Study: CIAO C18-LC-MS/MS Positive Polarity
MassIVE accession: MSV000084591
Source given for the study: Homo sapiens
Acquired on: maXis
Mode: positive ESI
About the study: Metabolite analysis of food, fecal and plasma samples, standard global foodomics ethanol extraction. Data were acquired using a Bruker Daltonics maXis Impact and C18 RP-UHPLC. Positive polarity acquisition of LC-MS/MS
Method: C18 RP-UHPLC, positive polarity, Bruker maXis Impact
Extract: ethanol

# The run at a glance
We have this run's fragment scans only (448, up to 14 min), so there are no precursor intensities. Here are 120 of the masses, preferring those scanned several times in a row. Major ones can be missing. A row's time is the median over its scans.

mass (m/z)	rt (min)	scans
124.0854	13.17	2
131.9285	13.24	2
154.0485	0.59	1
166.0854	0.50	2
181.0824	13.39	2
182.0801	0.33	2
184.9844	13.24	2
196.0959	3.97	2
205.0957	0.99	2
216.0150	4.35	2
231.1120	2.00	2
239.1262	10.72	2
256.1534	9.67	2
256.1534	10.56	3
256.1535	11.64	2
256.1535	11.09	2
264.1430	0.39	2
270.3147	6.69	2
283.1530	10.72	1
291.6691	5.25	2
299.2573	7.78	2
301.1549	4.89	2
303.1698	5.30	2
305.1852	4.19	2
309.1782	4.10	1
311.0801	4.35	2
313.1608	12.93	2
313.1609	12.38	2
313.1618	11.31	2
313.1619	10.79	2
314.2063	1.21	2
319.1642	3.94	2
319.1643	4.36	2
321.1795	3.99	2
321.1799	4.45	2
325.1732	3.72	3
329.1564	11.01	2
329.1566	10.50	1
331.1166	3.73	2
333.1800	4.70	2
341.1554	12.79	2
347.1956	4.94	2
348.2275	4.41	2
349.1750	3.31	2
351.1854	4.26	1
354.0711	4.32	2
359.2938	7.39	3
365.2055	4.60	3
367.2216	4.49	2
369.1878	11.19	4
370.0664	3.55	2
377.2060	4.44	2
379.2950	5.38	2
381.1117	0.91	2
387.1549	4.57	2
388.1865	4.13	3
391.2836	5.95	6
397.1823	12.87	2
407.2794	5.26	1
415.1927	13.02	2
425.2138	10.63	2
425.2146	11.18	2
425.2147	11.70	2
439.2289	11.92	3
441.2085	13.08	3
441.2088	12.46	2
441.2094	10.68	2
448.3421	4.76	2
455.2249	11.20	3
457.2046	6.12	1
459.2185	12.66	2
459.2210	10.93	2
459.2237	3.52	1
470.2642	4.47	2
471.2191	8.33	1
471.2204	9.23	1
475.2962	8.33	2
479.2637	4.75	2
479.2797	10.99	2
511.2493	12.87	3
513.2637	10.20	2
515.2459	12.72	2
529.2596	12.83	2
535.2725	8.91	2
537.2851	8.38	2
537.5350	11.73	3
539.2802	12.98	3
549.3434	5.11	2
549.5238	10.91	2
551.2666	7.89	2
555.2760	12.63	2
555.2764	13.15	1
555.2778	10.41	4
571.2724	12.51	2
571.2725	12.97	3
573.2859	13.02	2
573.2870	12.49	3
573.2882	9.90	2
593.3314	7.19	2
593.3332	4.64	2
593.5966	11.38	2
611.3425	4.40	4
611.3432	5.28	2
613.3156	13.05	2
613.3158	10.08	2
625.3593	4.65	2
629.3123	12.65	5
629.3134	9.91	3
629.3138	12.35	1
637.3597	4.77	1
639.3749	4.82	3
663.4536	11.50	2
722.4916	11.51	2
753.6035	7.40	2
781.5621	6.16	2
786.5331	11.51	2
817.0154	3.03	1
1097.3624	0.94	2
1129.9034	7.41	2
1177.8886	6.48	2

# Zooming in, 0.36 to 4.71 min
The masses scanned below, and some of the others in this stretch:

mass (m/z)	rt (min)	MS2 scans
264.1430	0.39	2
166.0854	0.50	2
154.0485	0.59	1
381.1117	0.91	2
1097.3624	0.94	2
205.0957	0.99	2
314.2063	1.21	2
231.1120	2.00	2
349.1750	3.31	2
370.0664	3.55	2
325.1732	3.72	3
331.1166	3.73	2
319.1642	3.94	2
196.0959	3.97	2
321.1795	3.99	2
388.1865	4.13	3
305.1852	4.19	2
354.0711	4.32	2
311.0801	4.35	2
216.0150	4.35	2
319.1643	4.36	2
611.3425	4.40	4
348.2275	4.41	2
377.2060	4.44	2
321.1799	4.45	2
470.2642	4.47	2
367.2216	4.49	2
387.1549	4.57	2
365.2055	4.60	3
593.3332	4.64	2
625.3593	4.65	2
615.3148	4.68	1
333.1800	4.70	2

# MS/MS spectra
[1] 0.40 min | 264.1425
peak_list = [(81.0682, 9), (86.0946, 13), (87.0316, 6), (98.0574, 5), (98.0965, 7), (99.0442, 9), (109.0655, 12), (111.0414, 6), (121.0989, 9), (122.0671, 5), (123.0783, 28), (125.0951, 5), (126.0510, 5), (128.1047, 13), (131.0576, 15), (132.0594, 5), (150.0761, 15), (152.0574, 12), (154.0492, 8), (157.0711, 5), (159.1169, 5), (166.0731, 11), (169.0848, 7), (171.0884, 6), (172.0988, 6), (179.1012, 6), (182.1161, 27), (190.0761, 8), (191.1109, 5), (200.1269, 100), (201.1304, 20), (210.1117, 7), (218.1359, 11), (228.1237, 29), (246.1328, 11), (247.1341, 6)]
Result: Composition C11H22NO6+; not identified further. This scan alone may not settle the call. Estimated probability 0.96.
Fragment ions: 218.1359 = C10H20NO4+ (loss of CH2O2); 200.1269 = C10H18NO3+ (loss of CH2O2 + H2O); 182.1161 = C10H16NO2+; 169.0848 = C9H13O3+; 125.0951 = C8H13O+ (loss of C3H9NO5); 86.0946 = C5H12N+ (loss of C6H10O6); 81.0682 = C6H9+ (loss of C5H13NO6)

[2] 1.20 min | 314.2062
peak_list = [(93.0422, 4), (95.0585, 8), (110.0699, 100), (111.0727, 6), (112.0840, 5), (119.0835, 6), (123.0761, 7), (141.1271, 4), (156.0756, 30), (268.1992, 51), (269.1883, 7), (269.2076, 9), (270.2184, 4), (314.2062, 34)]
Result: Best ion formula, uncertain: C15H28N3O4+. This spectrum alone may not be enough to confirm it. Estimated probability 0.79.
Fragment ions: 314.2062 = precursor; 268.1992 = C14H26N3O2+ (loss of CH2O2); 156.0756 = C6H10N3O2+ (loss of C9H18O2); 119.0835 = C9H11+ (loss of C6H17N3O4); 110.0699 = C5H8N3+; 95.0585 = C5H7N2+
Ranked candidates for C15H27N3O4 [M+H]+: CCCCCC(O)C(CCO)n1cnc(CC(N)C(=O)O)c1 (in silico), p=11%; not listed, p=89%

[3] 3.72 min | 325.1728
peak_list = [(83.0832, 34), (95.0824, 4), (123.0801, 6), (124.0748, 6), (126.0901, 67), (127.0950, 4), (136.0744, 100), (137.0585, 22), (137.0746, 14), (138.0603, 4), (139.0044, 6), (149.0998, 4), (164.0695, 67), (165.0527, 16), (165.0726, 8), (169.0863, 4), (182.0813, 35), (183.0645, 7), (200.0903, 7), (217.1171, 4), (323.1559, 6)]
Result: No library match. No confident formula. Small ions: 136.0744 C8H10NO+, 126.0901 C7H12NO+, 124.0748 C7H10NO+. Often a marker: 136.0744 (tyrosine immonium); isomers are possible.

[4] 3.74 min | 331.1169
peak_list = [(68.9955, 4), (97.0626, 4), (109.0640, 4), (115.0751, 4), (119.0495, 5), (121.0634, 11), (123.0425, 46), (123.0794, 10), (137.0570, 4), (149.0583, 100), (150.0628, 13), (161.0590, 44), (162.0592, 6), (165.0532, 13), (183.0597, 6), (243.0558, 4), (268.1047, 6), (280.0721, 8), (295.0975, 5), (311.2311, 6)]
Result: Likely formula C18H18O6 ([M+H]+, ion C18H19O6+). This scan alone may not settle the call. Estimated probability 0.71.
Fragment ions: 165.0532 = C9H9O3+ (loss of C9H10O3); 161.0590 = C10H9O2+ (loss of C8H10O4); 149.0583 = C9H9O2+ (loss of C9H10O4); 121.0634 = C8H9O+; 115.0751 = C6H11O2+; 109.0640 = C7H9O+; 68.9955 = C3HO2+

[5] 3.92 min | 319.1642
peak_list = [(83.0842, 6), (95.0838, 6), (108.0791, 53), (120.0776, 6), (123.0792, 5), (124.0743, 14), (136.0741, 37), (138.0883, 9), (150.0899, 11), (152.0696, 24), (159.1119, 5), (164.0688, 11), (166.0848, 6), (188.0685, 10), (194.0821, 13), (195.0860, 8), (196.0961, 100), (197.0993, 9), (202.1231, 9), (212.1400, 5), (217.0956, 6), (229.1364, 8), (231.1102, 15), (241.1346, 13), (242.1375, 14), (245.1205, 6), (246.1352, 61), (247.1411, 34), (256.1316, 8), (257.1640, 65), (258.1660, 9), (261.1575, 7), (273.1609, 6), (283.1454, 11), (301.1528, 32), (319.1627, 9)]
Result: Likely formula C17H22N2O4 ([M+H]+, ion C17H23N2O4+). Estimated probability 0.88.
Fragment ions: 319.1627 = precursor; 301.1528 = C17H21N2O3+ (loss of H2O); 261.1575 = C15H21N2O2+ (loss of C2H2O2); 256.1316 = C16H18NO2+ (loss of CH5NO2); 247.1411 = C14H19N2O2+ (loss of C3H4O2); 246.1352 = C14H18N2O2+•; 242.1375 = C12H20NO4+ (loss of C5H3N); 231.1102 = C13H15N2O2+ (loss of C4H8O2); 217.0956 = C12H13N2O2+ (loss of C5H10O2); 188.0685 = C11H10NO2+ (loss of C6H13NO2); 166.0848 = C9H12NO2+ (loss of C8H11NO2); 164.0688 = C9H10NO2+ (loss of C8H13NO2); 159.1119 = C7H15N2O2+ (loss of C10H8O2); 152.0696 = C8H10NO2+ (loss of C9H13NO2); 150.0899 = C9H12NO+ (loss of C8H11NO3); 136.0741 = C8H10NO+ (loss of C9H13NO3); 124.0743 = C7H10NO+ (loss of C10H13NO3); 108.0791 = C7H10N+; 95.0838 = C7H11+; 83.0842 = C6H11+

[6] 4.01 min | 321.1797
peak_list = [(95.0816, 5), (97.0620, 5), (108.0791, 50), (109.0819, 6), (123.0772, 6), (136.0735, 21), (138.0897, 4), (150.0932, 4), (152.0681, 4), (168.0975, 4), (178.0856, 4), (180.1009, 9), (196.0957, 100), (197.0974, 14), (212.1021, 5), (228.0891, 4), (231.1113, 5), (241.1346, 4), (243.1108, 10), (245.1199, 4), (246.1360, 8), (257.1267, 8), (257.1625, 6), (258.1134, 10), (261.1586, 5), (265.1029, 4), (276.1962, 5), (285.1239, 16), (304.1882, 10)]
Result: Best ion formula, uncertain: C17H25N2O4+. This scan alone may not settle the call. Estimated probability 0.79.
Fragment ions: 257.1625 = C16H21N2O+ (loss of CH2O2 + H2O); 257.1267 = C15H17N2O2+; 243.1108 = C14H15N2O2+; 231.1113 = C13H15N2O2+ (loss of C4H10O2); 196.0957 = C10H14NO3+ (loss of C7H11NO); 180.1009 = C10H14NO2+ (loss of C7H11NO2); 178.0856 = C10H12NO2+ (loss of C7H13NO2); 138.0897 = C8H12NO+ (loss of C9H13NO3); 136.0735 = C8H10NO+ (loss of C9H15NO3); 108.0791 = C7H10N+

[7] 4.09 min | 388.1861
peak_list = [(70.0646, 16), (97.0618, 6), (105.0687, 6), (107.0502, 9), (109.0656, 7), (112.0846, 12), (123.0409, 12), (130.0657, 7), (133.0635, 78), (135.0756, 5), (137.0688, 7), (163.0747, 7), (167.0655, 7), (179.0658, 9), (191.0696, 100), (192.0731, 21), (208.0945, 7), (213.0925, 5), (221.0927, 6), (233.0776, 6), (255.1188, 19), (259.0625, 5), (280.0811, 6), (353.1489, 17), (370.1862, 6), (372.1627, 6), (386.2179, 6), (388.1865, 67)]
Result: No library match. No confident formula. Small ions: 105.0687 C8H9+, 70.0646 C4H8N+. Often a marker: 70.0646 (proline immonium); isomers are possible.

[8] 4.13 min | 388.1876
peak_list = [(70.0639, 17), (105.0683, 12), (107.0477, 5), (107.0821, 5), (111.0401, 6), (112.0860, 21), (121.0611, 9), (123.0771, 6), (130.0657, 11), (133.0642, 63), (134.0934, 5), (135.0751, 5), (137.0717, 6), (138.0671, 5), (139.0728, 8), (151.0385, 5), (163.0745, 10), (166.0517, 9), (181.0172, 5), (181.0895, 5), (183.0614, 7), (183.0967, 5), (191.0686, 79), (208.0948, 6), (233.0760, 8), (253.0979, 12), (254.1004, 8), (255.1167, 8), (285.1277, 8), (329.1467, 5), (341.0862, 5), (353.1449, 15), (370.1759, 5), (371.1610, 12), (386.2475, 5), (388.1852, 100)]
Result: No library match. No confident formula. Small ions: 105.0683 C8H9+, 70.0639 C4H8N+. Often a marker: 70.0639 (proline immonium); isomers are possible.

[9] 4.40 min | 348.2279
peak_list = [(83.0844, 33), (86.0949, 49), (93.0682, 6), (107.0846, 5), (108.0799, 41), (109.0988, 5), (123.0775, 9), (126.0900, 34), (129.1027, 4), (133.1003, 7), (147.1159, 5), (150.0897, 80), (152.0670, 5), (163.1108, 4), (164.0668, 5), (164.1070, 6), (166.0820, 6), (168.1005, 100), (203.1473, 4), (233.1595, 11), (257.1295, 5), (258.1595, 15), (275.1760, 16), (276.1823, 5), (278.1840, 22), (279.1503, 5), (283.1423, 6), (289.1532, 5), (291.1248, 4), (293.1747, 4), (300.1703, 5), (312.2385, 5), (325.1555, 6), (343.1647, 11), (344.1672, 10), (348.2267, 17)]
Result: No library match. Formula candidates: C19H30N3O3+, score 0.15; C17H35NO4P+, score 0.09. Small ions: 133.1003 C10H13+, 126.0900 C7H12NO+, 108.0799 C7H10N+, 93.0682 C7H9+, 86.0949 C5H12N+, 83.0844 C6H11+. Often a marker: 86.0949 (leucine or isoleucine immonium); isomers are possible.

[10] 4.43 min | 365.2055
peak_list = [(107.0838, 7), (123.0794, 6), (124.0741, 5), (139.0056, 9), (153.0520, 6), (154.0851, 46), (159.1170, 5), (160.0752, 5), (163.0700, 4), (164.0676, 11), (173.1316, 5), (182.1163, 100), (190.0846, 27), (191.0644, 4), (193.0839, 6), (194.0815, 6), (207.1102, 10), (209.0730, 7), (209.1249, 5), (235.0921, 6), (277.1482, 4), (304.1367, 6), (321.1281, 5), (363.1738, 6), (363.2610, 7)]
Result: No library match. Formula candidates: C19H29N2O5+, score 0.20. Small ions: 173.1316 C13H17+, 154.0851 C8H12NO2+, 107.0838 C8H11+.

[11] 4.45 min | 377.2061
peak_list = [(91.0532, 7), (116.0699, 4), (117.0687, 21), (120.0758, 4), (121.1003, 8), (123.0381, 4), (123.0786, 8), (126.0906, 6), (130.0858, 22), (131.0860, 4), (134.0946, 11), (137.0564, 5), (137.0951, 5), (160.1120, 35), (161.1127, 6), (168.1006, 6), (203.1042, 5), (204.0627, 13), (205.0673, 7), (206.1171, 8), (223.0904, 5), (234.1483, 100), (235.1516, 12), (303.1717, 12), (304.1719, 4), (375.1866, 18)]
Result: [M+H]+ of C20H28N2O5: Enalapril, CCOC(=O)C(CCc1ccccc1)NC(C)C(=O)N1CCCC1C(=O)O, or an isomer much like it.

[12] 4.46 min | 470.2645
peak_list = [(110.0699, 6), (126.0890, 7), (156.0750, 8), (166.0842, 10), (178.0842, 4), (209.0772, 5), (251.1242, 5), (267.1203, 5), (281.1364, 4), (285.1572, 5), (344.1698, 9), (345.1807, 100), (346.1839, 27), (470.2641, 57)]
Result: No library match. Formula candidates: C26H36N3O5+, score 0.16. Small ions: 156.0750 C6H10N3O2+, 110.0699 C5H8N3+.

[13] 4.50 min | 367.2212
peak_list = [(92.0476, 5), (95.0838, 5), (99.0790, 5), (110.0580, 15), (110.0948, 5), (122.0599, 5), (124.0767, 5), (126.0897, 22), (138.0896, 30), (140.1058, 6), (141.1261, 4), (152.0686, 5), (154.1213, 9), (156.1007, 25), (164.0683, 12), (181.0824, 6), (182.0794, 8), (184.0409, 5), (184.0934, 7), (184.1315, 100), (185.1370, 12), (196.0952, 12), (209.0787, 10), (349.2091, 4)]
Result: Likely formula C19H30N2O5 ([M+H]+, ion C19H31N2O5+). This scan alone may not settle the call. Estimated probability 0.86.
Fragment ions: 349.2091 = C19H29N2O4+ (loss of H2O); 196.0952 = C10H14NO3+ (loss of C9H17NO2); 184.1315 = C10H18NO2+ (loss of C9H13NO3); 182.0794 = C9H12NO3+ (loss of C10H19NO2); 164.0683 = C9H10NO2+; 156.1007 = C8H14NO2+; 154.1213 = C9H16NO+; 152.0686 = C8H10NO2+; 141.1261 = C9H17O+; 140.1058 = C8H14NO+; 138.0896 = C8H12NO+; 126.0897 = C7H12NO+; 110.0948 = C7H12N+; 99.0790 = C6H11O+; 95.0838 = C7H11+

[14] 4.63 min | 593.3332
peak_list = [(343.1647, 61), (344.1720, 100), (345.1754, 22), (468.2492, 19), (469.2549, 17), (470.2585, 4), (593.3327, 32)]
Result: Likely formula C33H44N4O6 ([M+H]+, ion C33H45N4O6+). Estimated probability 0.74. Likely class: Tetrapyrroles and derivatives.
Fragment ions: 593.3327 = precursor; 469.2549 = C28H37O6+ (loss of C5H8N4); 468.2492 = C31H34NO3+; 344.1720 = C22H22N3O+
Ranked candidates for C33H44N4O6 [M+H]+: CCC1=C(C)C(Cc2[nH]c(C=C3N=C(CC4NC(=O)C(C)C4CC)C(C)=C3CCC(=O)O)c(CCC(=O)O)c2C)NC1=O (in silico), p=16%; not listed, p=84%

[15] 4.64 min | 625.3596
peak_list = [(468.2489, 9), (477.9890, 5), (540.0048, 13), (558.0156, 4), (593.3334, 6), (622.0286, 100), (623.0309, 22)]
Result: Composition C34H49N4O7+; not identified further. This scan alone may not settle the call. Much of the strong signal is not assigned to this ion.

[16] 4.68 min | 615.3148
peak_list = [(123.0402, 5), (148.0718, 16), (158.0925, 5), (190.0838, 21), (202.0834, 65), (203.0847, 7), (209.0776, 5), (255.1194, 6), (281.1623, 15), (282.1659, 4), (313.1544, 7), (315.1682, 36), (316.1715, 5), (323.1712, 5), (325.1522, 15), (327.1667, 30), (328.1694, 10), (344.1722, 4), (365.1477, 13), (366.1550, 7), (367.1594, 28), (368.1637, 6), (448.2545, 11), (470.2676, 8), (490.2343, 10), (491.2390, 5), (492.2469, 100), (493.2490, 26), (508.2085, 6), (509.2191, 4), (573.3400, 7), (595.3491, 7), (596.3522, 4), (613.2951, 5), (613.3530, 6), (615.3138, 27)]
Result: Elutes with scan 14, and together they fit one molecule, C33H44N4O6, as [M+H]+ there and [M+Na]+ here. [M+Na]+ of C33H44N4O6; best candidate, uncertain: Urobilinogen, CCC1=C(C)C(Cc2[nH]c(Cc3[nH]c(CC4NC(=O)C(C)=C4CC)c(C)c3CCC(=O)O)c(CCC(=O)O)c2C)NC1=O. Estimated probability 0.52. Likely class: Tetrapyrroles and derivatives.
Fragment ions: 615.3138 = precursor; 366.1550 = C22H21N3NaO+; 344.1722 = C22H22N3O+; 327.1667 = C19H23N2O3+; 281.1623 = C18H21N2O+; 190.0838 = C11H12NO2+; 158.0925 = C9H13NNa+; 148.0718 = C7H11NNaO+
Ranked candidates for C33H44N4O6 [M+Na]+: Urobilinogen, CCC1=C(C)C(Cc2[nH]c(Cc3[nH]c(CC4NC(=O)C(C)=C4CC)c(C)c3CCC(=O)O)c(CCC(=O)O)c2C)NC1=O, p=52%; CCC1=C(C)C(Cc2[nH]c(Cc3[nH]c(CC4NC(=O)C(CC)=C4C)c(C)c3CCC(=O)O)c(CCC(=O)O)c2C)NC1=O, p=7%; not listed, p=41%

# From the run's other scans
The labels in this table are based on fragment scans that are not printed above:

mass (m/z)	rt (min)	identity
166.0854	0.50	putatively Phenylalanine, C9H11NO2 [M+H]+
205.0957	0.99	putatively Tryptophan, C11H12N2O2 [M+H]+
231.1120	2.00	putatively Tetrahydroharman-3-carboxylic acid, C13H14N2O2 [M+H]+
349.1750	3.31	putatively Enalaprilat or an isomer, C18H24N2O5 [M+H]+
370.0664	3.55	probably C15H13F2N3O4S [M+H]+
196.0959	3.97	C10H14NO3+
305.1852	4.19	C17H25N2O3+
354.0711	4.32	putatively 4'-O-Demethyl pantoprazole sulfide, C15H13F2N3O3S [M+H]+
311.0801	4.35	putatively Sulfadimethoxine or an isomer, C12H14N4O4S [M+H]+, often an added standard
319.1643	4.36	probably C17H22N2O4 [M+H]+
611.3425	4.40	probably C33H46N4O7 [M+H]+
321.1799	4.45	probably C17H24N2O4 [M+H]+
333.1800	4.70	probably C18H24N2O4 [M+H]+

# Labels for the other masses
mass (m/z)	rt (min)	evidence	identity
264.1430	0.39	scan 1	probably C11H22NO6+
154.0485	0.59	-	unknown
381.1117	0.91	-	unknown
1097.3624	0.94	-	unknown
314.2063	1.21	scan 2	tentatively C15H28N3O4+
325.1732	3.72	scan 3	unknown
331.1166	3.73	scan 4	probably C18H18O6 [M+H]+
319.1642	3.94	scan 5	probably C17H22N2O4 [M+H]+
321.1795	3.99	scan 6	tentatively C17H25N2O4+
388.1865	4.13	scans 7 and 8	unknown
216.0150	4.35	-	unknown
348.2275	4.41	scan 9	unknown
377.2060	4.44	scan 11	likely Enalapril or an isomer, C20H28N2O5 [M+H]+
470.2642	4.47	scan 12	unknown
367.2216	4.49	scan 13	probably C19H30N2O5 [M+H]+
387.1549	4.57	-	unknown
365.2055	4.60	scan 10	unknown
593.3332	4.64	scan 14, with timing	probably [M+H]+ of the molecule that gives 615.3148 (tentatively Urobilinogen)
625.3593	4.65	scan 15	probably C34H49N4O7+ (the spectrum may be mixed)
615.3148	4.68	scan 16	tentatively Urobilinogen, C33H44N4O6 [M+Na]+

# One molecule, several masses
- At 4.68 min, 2 masses probably come from one molecule, tentatively Urobilinogen (C33H44N4O6): 615.3148 [M+Na]+ and 593.3332 [M+H]+.